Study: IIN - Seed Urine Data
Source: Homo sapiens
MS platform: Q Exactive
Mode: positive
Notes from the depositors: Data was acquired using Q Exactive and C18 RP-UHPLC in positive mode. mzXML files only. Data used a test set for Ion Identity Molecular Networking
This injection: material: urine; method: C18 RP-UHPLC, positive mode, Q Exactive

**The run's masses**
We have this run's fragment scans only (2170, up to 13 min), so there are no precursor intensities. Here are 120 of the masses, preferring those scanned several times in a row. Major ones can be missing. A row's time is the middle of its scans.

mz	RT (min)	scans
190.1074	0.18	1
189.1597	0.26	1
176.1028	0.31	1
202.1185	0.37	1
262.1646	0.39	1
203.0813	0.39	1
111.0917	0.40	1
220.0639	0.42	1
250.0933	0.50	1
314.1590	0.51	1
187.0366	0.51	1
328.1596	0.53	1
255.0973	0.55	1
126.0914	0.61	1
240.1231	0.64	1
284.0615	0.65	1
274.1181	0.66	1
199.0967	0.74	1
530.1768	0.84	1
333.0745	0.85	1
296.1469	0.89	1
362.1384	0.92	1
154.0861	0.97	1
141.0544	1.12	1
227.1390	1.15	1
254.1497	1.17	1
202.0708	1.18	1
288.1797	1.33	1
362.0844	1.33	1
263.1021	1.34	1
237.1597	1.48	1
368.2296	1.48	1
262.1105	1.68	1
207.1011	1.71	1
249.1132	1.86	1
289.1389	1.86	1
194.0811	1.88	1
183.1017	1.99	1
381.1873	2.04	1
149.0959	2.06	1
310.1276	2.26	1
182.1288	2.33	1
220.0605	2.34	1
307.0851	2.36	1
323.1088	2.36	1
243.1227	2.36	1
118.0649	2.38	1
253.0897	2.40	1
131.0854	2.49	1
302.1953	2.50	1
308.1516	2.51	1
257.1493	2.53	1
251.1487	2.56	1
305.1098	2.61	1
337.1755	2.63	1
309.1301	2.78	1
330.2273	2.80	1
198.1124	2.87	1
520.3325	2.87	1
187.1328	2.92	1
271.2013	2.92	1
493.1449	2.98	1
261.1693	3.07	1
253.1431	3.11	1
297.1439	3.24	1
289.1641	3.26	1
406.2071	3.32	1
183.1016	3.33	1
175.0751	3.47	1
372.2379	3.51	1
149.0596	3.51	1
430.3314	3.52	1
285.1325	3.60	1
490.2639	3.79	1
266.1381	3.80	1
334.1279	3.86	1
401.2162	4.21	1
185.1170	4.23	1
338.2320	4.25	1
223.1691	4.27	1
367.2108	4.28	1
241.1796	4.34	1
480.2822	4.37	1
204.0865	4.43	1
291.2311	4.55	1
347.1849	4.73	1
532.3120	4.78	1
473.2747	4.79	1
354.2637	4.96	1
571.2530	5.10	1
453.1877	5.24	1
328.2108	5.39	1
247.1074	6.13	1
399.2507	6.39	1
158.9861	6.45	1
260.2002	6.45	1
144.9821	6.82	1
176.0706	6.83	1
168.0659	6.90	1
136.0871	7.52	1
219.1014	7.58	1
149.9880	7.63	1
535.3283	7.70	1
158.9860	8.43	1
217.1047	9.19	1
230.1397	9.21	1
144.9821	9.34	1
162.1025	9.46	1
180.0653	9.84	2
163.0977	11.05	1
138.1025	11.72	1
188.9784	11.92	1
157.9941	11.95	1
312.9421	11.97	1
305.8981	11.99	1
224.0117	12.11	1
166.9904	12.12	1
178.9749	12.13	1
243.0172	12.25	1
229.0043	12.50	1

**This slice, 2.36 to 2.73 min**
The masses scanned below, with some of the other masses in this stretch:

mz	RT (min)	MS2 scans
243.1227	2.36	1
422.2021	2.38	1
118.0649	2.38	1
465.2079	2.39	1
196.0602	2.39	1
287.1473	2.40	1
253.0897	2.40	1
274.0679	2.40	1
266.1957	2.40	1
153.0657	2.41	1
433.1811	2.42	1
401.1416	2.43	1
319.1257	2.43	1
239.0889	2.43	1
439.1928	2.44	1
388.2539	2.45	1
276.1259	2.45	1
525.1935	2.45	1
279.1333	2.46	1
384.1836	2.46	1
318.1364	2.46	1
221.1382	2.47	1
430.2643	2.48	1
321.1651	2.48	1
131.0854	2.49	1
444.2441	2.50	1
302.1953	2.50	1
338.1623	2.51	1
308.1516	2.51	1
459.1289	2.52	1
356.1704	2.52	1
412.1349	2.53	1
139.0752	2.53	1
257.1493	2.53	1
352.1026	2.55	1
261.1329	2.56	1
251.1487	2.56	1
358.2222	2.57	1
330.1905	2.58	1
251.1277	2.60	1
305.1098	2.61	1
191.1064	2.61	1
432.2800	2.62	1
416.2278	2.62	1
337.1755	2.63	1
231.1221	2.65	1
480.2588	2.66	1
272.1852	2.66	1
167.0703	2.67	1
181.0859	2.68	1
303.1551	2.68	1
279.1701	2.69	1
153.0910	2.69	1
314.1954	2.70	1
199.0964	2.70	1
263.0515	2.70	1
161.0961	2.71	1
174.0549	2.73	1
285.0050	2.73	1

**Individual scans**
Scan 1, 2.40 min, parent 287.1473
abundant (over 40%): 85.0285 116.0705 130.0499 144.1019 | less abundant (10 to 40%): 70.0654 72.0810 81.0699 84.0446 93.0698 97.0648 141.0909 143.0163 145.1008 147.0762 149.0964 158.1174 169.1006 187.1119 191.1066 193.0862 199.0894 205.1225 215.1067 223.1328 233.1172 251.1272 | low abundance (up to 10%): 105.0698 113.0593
Neutral losses: 2 H2O to 251.1272. Low-mass fragments fit 169.1006 C13H13+, 149.0964 C10H13O+, 145.1008 C11H13+, 116.0705 C5H10NO2+, 105.0698 C8H9+, 97.0648 C6H9O+, 93.0698 C7H9+, 85.0285 C4H5O2+, 84.0446 C4H6NO+, 81.0699 C6H9+, 72.0810 C4H10N+, 70.0654 C4H8N+. Possible markers: 84.0446 (glutamate or glutamine fragment), 70.0654 (proline immonium).

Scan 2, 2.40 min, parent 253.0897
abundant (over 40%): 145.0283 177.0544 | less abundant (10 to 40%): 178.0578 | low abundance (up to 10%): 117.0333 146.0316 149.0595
Ranked ion formulas (unconfirmed): C13H17O3S+ 0.39.

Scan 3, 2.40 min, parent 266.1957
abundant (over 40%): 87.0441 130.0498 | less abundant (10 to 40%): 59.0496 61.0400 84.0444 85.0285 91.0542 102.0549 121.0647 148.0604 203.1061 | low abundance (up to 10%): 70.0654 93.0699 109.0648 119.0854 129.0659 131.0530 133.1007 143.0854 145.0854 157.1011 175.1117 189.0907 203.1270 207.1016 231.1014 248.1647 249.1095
Low-mass fragments fit 70.0654 C4H8N+, 59.0496 C3H7O+.

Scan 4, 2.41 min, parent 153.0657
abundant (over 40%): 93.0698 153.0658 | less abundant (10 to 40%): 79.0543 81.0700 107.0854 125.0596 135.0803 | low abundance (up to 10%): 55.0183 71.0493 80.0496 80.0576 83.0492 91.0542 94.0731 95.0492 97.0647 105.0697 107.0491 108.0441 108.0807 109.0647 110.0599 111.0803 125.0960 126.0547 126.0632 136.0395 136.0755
Composition C7H9N2O2+; not identified further.

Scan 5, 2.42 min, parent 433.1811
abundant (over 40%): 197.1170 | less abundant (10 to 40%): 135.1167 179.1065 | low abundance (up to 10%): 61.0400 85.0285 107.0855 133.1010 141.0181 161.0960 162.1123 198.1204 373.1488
Tentative composition C18H29N2O10+. This scan alone may not settle the call.
Peaks:
  197.1170 C11H17O3+
  179.1065 C11H15O2+
  141.0181 C6H5O4+
  135.1167 C10H15+

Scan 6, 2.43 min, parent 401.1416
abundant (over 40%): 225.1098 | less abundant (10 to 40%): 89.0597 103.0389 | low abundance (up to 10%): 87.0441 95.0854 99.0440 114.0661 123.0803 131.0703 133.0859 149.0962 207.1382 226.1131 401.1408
Tentative composition C16H26NaO10+.
Peaks:
  401.1408 C16H26NaO10+ precursor
  225.1098 C10H18NaO4+
  133.0859 C6H13O3+
  103.0389 C4H7O3+
  99.0440 C5H7O2+
  89.0597 C4H9O2+
  87.0441 C4H7O2+

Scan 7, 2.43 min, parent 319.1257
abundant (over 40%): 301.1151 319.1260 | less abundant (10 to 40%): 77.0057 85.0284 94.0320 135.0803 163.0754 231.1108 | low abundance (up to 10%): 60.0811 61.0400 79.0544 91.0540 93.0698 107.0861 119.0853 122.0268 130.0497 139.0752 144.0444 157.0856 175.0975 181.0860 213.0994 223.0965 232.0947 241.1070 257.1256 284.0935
Likely formula C14H20N2O5 ([M+Na]+, ion C14H20N2NaO5+).
Ranked candidates for C14H20N2O5 [M+Na]+:
  CC(=O)NC(CCCCn1c(C=O)ccc1CO)C(=O)O (in silico) (0.13)
  CC=CC1CC(C(=O)O)N2C(=O)CC(O)C(NC(C)=O)C12 (0.10)
  other (0.77)
Peaks:
  319.1260 C14H20N2NaO5+ precursor
  301.1151 C14H18N2NaO4+ (loss of H2O)
  257.1256 C13H18N2NaO2+ (loss of CH2O3)
  241.1070 C12H17O5+ (loss of C2H3N2Na)
  232.0947 C11H15NNaO3+ (loss of C3H5NO2)
  231.1108 C11H16N2NaO2+ (loss of C3H4O3)
  223.0965 C12H15O4+ (loss of C2H5N2NaO)
  213.0994 C11H14N2NaO+
  181.0860 C10H13O3+
  175.0975 C8H15O4+
  163.0754 C10H11O2+
  157.0856 C8H13O3+
  144.0444 C9H6NO+
  139.0752 C8H11O2+
  135.0803 C9H11O+
  130.0497 C5H8NO3+
  119.0853 C9H11+
  107.0861 C8H11+
  93.0698 C7H9+
  91.0540 C7H7+
  85.0284 C4H5O2+
  79.0544 C6H7+
  60.0811 C3H10N+

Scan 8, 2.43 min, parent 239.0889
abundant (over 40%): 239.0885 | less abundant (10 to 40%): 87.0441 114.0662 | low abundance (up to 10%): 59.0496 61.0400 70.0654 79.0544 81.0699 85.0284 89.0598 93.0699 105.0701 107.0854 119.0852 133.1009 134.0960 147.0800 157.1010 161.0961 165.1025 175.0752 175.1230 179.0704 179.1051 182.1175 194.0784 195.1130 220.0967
Low-mass fragments fit 165.1025 C9H13N2O+, 134.0960 C9H12N+, 107.0854 C8H11+, 93.0699 C7H9+, 89.0598 C4H9O2+, 87.0441 C4H7O2+, 85.0284 C4H5O2+, 81.0699 C6H9+, 79.0544 C6H7+, 70.0654 C4H8N+, 59.0496 C3H7O+. Possible markers: 89.0598 (polyethylene glycol unit), 70.0654 (proline immonium).

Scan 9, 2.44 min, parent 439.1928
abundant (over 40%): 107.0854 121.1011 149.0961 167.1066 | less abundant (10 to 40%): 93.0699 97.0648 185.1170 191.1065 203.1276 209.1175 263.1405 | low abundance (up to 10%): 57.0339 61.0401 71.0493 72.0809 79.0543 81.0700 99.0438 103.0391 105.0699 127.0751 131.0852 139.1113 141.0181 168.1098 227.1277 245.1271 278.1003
Tentative composition C20H32NaO9+. This spectrum alone may not be enough to confirm it.
Peaks:
  227.1277 C12H19O4+
  209.1175 C12H17O3+
  203.1276 C10H19O4+
  191.1065 C12H15O2+
  185.1170 C10H17O3+
  167.1066 C10H15O2+
  149.0961 C10H13O+
  141.0181 C6H5O4+
  139.1113 C9H15O+
  131.0852 C10H11+
  127.0751 C7H11O2+
  121.1011 C9H13+
  107.0854 C8H11+
  105.0699 C8H9+
  103.0391 C4H7O3+
  99.0438 C5H7O2+
  97.0648 C6H9O+
  93.0699 C7H9+
  81.0700 C6H9+
  79.0543 C6H7+
  71.0493 C4H7O+
  57.0339 C3H5O+

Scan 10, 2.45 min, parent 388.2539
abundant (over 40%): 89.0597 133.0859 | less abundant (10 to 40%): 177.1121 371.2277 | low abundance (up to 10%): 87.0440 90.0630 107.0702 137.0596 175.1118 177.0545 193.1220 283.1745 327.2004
Likely Octaethylene glycol, OCCOCCOCCOCCOCCOCCOCCOCCO (C16H34O9, [M+NH4]+).
Ranked candidates for C16H34O9 [M+NH4]+:
  Octaethylene glycol, OCCOCCOCCOCCOCCOCCOCCOCCO (0.89)
  other (0.11)
Peaks:
  371.2277 C16H35O9+ (loss of NH3)
  177.1121 C8H17O4+ from *CCOCCOCCOCCO
  133.0859 C6H13O3+ from *CCOCCOCCO
  89.0597 C4H9O2+ from *CCOCCO

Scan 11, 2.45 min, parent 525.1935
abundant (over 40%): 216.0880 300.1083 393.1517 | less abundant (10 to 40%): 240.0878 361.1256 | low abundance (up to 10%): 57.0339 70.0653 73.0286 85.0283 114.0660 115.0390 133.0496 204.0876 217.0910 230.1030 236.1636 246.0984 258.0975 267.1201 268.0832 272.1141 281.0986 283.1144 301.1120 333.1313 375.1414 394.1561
Tentatively COC(=O)NC(C(=O)OC)C(O)Cc1c(C)nc2n(C)c3c(ncn3C3OC(CO)C(O)C3O)c(=O)n12 (C21H28N6O10, [M+H]+). Class: Purine nucleosides.
Ranked candidates for C21H28N6O10 [M+H]+:
  COC(=O)NC(C(=O)OC)C(O)Cc1c(C)nc2n(C)c3c(ncn3C3OC(CO)C(O)C3O)c(=O)n12 (0.59)
  other (0.41)
Peaks:
  393.1517 C16H21N6O6+
  268.0832 C13H10N5O2+
  216.0880 C10H10N5O+
  114.0660 C4H8N3O+
  85.0283 C4H5O2+
  57.0339 C3H5O+

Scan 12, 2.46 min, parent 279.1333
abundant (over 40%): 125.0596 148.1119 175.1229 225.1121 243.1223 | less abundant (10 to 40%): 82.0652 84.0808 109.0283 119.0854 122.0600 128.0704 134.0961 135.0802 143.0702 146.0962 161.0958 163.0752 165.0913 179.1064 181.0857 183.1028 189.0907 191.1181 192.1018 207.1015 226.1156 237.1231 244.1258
Neutral losses: C2H2O to 237.1231. Low-mass fragments fit 148.1119 C10H14N+, 146.0962 C10H12N+, 134.0961 C9H12N+, 119.0854 C9H11+, 84.0808 C5H10N+, 82.0652 C5H8N+. Possible markers: 84.0808 (lysine or pipecolate immonium).

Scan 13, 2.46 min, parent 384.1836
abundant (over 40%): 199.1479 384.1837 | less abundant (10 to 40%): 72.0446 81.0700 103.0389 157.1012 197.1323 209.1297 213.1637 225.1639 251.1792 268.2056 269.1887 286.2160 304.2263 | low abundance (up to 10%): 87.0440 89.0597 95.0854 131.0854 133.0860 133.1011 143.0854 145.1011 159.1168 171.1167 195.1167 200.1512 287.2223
Likely formula C19H29NO5S ([M+H]+, ion C19H30NO5S+). Class: Steroids and steroid derivatives.
Peaks:
  384.1837 C19H30NO5S+ precursor
  304.2263 C19H30NO2+ (loss of SO3)
  286.2160 C19H28NO+ (loss of H2O4S)
  225.1639 C17H21+
  213.1637 C16H21+
  199.1479 C15H19+
  197.1323 C15H17+
  195.1167 C15H15+
  171.1167 C13H15+
  159.1168 C12H15+
  157.1012 C12H13+
  145.1011 C11H13+
  143.0854 C11H11+
  133.1011 C10H13+
  131.0854 C10H11+
  103.0389 C4H7O3+
  95.0854 C7H11+
  87.0440 C4H7O2+
  81.0700 C6H9+
  72.0446 C3H6NO+

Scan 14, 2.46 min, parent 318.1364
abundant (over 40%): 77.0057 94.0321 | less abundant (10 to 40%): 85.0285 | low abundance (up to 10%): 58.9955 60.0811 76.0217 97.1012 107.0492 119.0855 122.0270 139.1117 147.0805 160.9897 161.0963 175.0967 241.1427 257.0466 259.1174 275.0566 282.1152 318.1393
Ranked ion formulas (unconfirmed): C14H24NO5S+ 0.67. If right, neutral C14H23NO5S, [M+H]+. Under C14H24NO5S+: fragments: 122.0270 C3H8NO2S+, 94.0321 C2H8NOS+, 85.0285 C4H5O2+, 77.0057 C2H5OS+, 60.0811 C3H10N+.

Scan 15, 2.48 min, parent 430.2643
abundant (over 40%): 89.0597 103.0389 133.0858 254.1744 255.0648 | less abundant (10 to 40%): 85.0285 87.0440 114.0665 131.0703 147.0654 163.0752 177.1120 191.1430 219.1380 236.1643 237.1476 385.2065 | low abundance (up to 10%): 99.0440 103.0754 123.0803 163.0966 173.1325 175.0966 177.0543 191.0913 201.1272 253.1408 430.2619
Composition C18H40NO10+; not identified further. Class: Carboxylic acids and derivatives. This scan alone may not settle the call.
Peaks:
  430.2619 C18H40NO10+ precursor
  385.2065 C16H33O10+ (loss of C2H7N)
  236.1643 C14H22NO2+
  219.1380 C14H19O2+
  201.1272 C14H17O+
  191.1430 C13H19O+
  191.0913 C8H15O5+
  177.1120 C8H17O4+
  177.0543 C10H9O3+
  175.0966 C8H15O4+
  173.1325 C13H17+
  163.0966 C7H15O4+
  163.0752 C10H11O2+
  147.0654 C6H11O4+
  133.0858 C6H13O3+
  131.0703 C6H11O3+
  123.0803 C8H11O+
  103.0754 C5H11O2+
  103.0389 C4H7O3+
  99.0440 C5H7O2+
  89.0597 C4H9O2+
  87.0440 C4H7O2+
  85.0285 C4H5O2+

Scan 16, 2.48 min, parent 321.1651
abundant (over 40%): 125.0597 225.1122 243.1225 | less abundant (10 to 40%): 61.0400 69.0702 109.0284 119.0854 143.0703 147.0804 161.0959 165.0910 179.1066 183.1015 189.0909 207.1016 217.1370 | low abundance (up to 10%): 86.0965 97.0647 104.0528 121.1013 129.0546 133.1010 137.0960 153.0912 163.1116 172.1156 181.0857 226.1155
Tentative composition C13H25N2O7+. This ion alone may not settle the call.
Peaks:
  243.1225 C12H19O5+ (loss of CH6N2O2)
  225.1122 C12H17O4+
  207.1016 C12H15O3+
  189.0909 C12H13O2+
  183.1015 C10H15O3+
  181.0857 C10H13O3+
  179.1066 C11H15O2+
  165.0910 C10H13O2+
  163.1116 C11H15O+
  161.0959 C11H13O+
  153.0912 C9H13O2+
  147.0804 C10H11O+
  143.0703 C7H11O3+
  137.0960 C9H13O+
  133.1010 C10H13+
  129.0546 C6H9O3+
  125.0597 C7H9O2+
  121.1013 C9H13+
  119.0854 C9H11+
  109.0284 C6H5O2+
  97.0647 C6H9O+
  86.0965 C5H12N+
  69.0702 C5H9+

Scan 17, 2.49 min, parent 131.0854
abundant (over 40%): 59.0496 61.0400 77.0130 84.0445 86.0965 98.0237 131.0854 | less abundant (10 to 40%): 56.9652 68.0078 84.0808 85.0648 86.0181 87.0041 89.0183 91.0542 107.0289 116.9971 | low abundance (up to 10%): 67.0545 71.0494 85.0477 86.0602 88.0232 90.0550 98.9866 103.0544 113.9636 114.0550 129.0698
Low-mass fragments fit 129.0698 C10H9+, 103.0544 C8H7+, 91.0542 C7H7+, 67.0545 C5H7+. Possible markers: 91.0542 (benzyl or tropylium).

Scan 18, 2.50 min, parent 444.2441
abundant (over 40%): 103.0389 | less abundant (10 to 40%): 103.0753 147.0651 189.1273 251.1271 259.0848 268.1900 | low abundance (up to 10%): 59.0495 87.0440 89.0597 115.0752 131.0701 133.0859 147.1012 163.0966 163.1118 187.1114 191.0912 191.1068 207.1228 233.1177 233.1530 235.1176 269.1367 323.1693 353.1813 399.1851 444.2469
Likely formula C18H34O11 ([M+NH4]+, ion C18H38NO11+). This scan alone may not settle the call.
Ranked candidates for C18H34O11 [M+NH4]+:
  CCOC(=O)COCCOCCOCCOCCOCCOCCOCC(=O)O (in silico) (0.10)
  COC(=O)COCCOCCOCCOCCOCCOCCOCC(=O)OC (0.04)
  COC(=O)CCOCCOCCOCCOCCOCCOCCOCC(=O)O (0.04)
  other (0.82)
Peaks:
  444.2469 C18H38NO11+ precursor
  399.1851 C16H31O11+ (loss of C2H7N)
  353.1813 C15H29O9+ (loss of C3H9NO2)
  323.1693 C14H27O8+
  268.1900 C15H26NO3+
  235.1176 C10H19O6+
  233.1530 C15H21O2+
  233.1177 C14H17O3+
  207.1228 C9H19O5+
  191.1068 C12H15O2+
  191.0912 C8H15O5+
  189.1273 C13H17O+
  187.1114 C13H15O+
  163.1118 C11H15O+
  163.0966 C7H15O4+
  147.1012 C7H15O3+
  147.0651 C6H11O4+
  133.0859 C6H13O3+
  131.0701 C6H11O3+
  115.0752 C6H11O2+
  103.0753 C5H11O2+
  103.0389 C4H7O3+
  89.0597 C4H9O2+
  87.0440 C4H7O2+
  59.0495 C3H7O+

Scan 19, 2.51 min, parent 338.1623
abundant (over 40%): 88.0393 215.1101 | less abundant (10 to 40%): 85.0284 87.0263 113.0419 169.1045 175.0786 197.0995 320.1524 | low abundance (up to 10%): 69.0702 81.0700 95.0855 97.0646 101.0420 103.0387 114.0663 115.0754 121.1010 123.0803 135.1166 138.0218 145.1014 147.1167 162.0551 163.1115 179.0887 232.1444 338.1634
Tentative composition C14H28NO6S+. This scan alone may not settle the call.
Peaks:
  338.1634 C14H28NO6S+ precursor
  320.1524 C14H26NO5S+ (loss of H2O)
  215.1101 C11H19O2S+
  197.0995 C11H17OS+
  179.0887 C11H15S+
  175.0786 C8H15O2S+
  169.1045 C10H17S+
  163.1115 C11H15O+
  162.0551 C9H8NO2+
  147.1167 C11H15+
  138.0218 C3H8NO3S+
  135.1166 C10H15+
  123.0803 C8H11O+
  121.1010 C9H13+
  115.0754 C6H11O2+
  113.0419 C6H9S+
  103.0387 C4H7O3+
  101.0420 C5H9S+
  95.0855 C7H11+
  88.0393 C3H6NO2+
  87.0263 C4H7S+
  85.0284 C4H5O2+
  81.0700 C6H9+
  69.0702 C5H9+

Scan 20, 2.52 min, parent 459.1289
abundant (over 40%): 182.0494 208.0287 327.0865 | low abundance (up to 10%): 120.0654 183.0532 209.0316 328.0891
Likely CSc1nc(NC(=O)NC(C(=O)O)C(C)O)c2ncn(C3OC(CO)C(O)C3O)c2n1 (C16H22N6O8S, [M+H]+).
Ranked candidates for C16H22N6O8S [M+H]+:
  CSc1nc(NC(=O)NC(C(=O)O)C(C)O)c2ncn(C3OC(CO)C(O)C3O)c2n1 (0.74)
  other (0.26)
Peaks:
  327.0865 C11H15N6O4S+ from *n1cnc2c(NC(=O)NC(C(=O)O)C(C)O)nc(SC)nc21
  208.0287 C7H6N5OS+
  182.0494 C6H8N5S+

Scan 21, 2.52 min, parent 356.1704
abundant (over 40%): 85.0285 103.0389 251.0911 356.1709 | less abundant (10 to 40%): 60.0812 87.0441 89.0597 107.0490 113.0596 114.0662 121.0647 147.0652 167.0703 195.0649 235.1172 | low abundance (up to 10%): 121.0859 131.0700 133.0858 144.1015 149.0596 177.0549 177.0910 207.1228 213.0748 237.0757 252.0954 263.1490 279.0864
Tentative composition C17H26NO7+.
Peaks:
  356.1709 C17H26NO7+ precursor
  279.0864 C14H15O6+
  263.1490 C12H23O6+ (loss of C5H3NO)
  251.0911 C13H15O5+
  237.0757 C12H13O5+
  235.1172 C10H19O6+
  207.1228 C9H19O5+
  195.0649 C10H11O4+
  177.0910 C11H13O2+
  177.0549 C10H9O3+
  167.0703 C9H11O3+
  149.0596 C9H9O2+
  147.0652 C6H11O4+
  144.1015 C7H14NO2+
  133.0858 C6H13O3+
  131.0700 C6H11O3+
  121.0859 C5H13O3+
  121.0647 C8H9O+
  113.0596 C6H9O2+
  107.0490 C7H7O+
  103.0389 C4H7O3+
  89.0597 C4H9O2+
  87.0441 C4H7O2+
  85.0285 C4H5O2+
  60.0812 C3H10N+

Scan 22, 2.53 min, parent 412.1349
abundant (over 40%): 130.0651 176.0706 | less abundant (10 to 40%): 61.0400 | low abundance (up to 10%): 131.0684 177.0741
Ranked ion formulas (unconfirmed): C17H22N3O9+ 0.83; C18H26N3O4S2+ 0.13. If right, neutral C17H21N3O9, [M+H]+. Under C17H22N3O9+: assigned product ions: 176.0706 C10H10NO2+, 130.0651 C9H8N+.

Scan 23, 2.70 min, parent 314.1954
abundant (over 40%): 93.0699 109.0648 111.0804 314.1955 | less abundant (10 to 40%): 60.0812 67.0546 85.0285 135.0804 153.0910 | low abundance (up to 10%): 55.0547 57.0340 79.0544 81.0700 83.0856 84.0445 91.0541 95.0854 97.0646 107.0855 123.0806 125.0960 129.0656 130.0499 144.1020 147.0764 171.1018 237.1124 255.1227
acylcarnitine; CAR 9:2;O; C16H27NO5; [M+H]+.
Peaks:
  314.1955 C16H28NO5+ precursor
  255.1227 C13H19O5+ (loss of C3H9N)
  237.1124 C13H17O4+
  171.1018 C9H15O3+
  153.0910 C9H13O2+
  144.1020 C7H14NO2+
  135.0804 C9H11O+
  130.0499 C5H8NO3+
  125.0960 C8H13O+
  123.0806 C8H11O+
  111.0804 C7H11O+
  109.0648 C7H9O+
  107.0855 C8H11+
  97.0646 C6H9O+
  95.0854 C7H11+
  93.0699 C7H9+
  91.0541 C7H7+
  85.0285 C4H5O2+
  84.0445 C4H6NO+
  83.0856 C6H11+
  81.0700 C6H9+
  79.0544 C6H7+
  67.0546 C5H7+
  60.0812 C3H10N+
  57.0340 C3H5O+
  55.0547 C4H7+

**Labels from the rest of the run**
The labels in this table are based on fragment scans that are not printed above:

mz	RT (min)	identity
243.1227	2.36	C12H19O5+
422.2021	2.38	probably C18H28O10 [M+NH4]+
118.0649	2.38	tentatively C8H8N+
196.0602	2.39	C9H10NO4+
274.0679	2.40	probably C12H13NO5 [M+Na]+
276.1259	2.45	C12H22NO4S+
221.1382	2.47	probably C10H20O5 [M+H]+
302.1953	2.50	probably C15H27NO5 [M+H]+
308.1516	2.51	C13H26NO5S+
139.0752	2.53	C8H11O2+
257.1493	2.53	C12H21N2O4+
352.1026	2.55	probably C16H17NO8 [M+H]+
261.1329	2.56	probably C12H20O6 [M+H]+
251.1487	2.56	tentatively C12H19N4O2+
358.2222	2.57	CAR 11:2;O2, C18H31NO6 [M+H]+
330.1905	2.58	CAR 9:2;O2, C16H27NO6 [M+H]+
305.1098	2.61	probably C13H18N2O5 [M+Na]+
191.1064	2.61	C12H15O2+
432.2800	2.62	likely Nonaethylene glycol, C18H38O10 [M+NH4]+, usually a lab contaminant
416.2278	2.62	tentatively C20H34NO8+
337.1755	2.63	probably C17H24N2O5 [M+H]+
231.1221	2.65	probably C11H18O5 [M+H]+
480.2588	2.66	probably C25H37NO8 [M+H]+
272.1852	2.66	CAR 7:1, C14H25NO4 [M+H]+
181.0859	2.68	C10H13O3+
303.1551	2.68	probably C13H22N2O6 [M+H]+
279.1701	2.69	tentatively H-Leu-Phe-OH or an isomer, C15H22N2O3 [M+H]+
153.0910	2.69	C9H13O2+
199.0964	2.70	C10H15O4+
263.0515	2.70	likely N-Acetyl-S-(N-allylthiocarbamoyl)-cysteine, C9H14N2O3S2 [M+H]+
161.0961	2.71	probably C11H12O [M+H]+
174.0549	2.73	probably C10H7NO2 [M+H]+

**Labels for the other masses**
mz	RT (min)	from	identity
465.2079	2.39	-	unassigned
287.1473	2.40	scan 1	unassigned
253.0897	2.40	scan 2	unassigned
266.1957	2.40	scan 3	unassigned
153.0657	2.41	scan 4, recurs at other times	probably C7H9N2O2+ (perhaps background, or a peak's tail)
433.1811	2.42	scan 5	tentatively C18H29N2O10+
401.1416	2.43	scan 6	tentatively C16H26NaO10+
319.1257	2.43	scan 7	probably C14H20N2O5 [M+Na]+
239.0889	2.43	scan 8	unassigned
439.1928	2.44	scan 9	tentatively C20H32NaO9+
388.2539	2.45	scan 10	likely Octaethylene glycol, C16H34O9 [M+NH4]+, usually a lab contaminant
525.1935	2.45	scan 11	tentatively COC(=O)NC(C(=O)OC)C(O)Cc1c(C)nc2n(C)c3c(ncn3C3OC(CO)C(O)C3O)c(=O)n12, C21H28N6O10 [M+H]+
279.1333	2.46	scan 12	unassigned
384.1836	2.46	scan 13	probably C19H29NO5S [M+H]+
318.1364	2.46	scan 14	unassigned
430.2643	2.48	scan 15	probably C18H40NO10+
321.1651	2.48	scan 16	tentatively C13H25N2O7+
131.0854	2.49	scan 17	unassigned
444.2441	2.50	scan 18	probably C18H34O11 [M+NH4]+
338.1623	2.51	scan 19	tentatively C14H28NO6S+
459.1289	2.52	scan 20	likely CSc1nc(NC(=O)NC(C(=O)O)C(C)O)c2ncn(C3OC(CO)C(O)C3O)c2n1, C16H22N6O8S [M+H]+
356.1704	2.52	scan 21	tentatively C17H26NO7+
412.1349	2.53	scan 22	unassigned
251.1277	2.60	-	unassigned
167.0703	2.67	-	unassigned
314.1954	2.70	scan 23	CAR 9:2;O, C16H27NO5 [M+H]+
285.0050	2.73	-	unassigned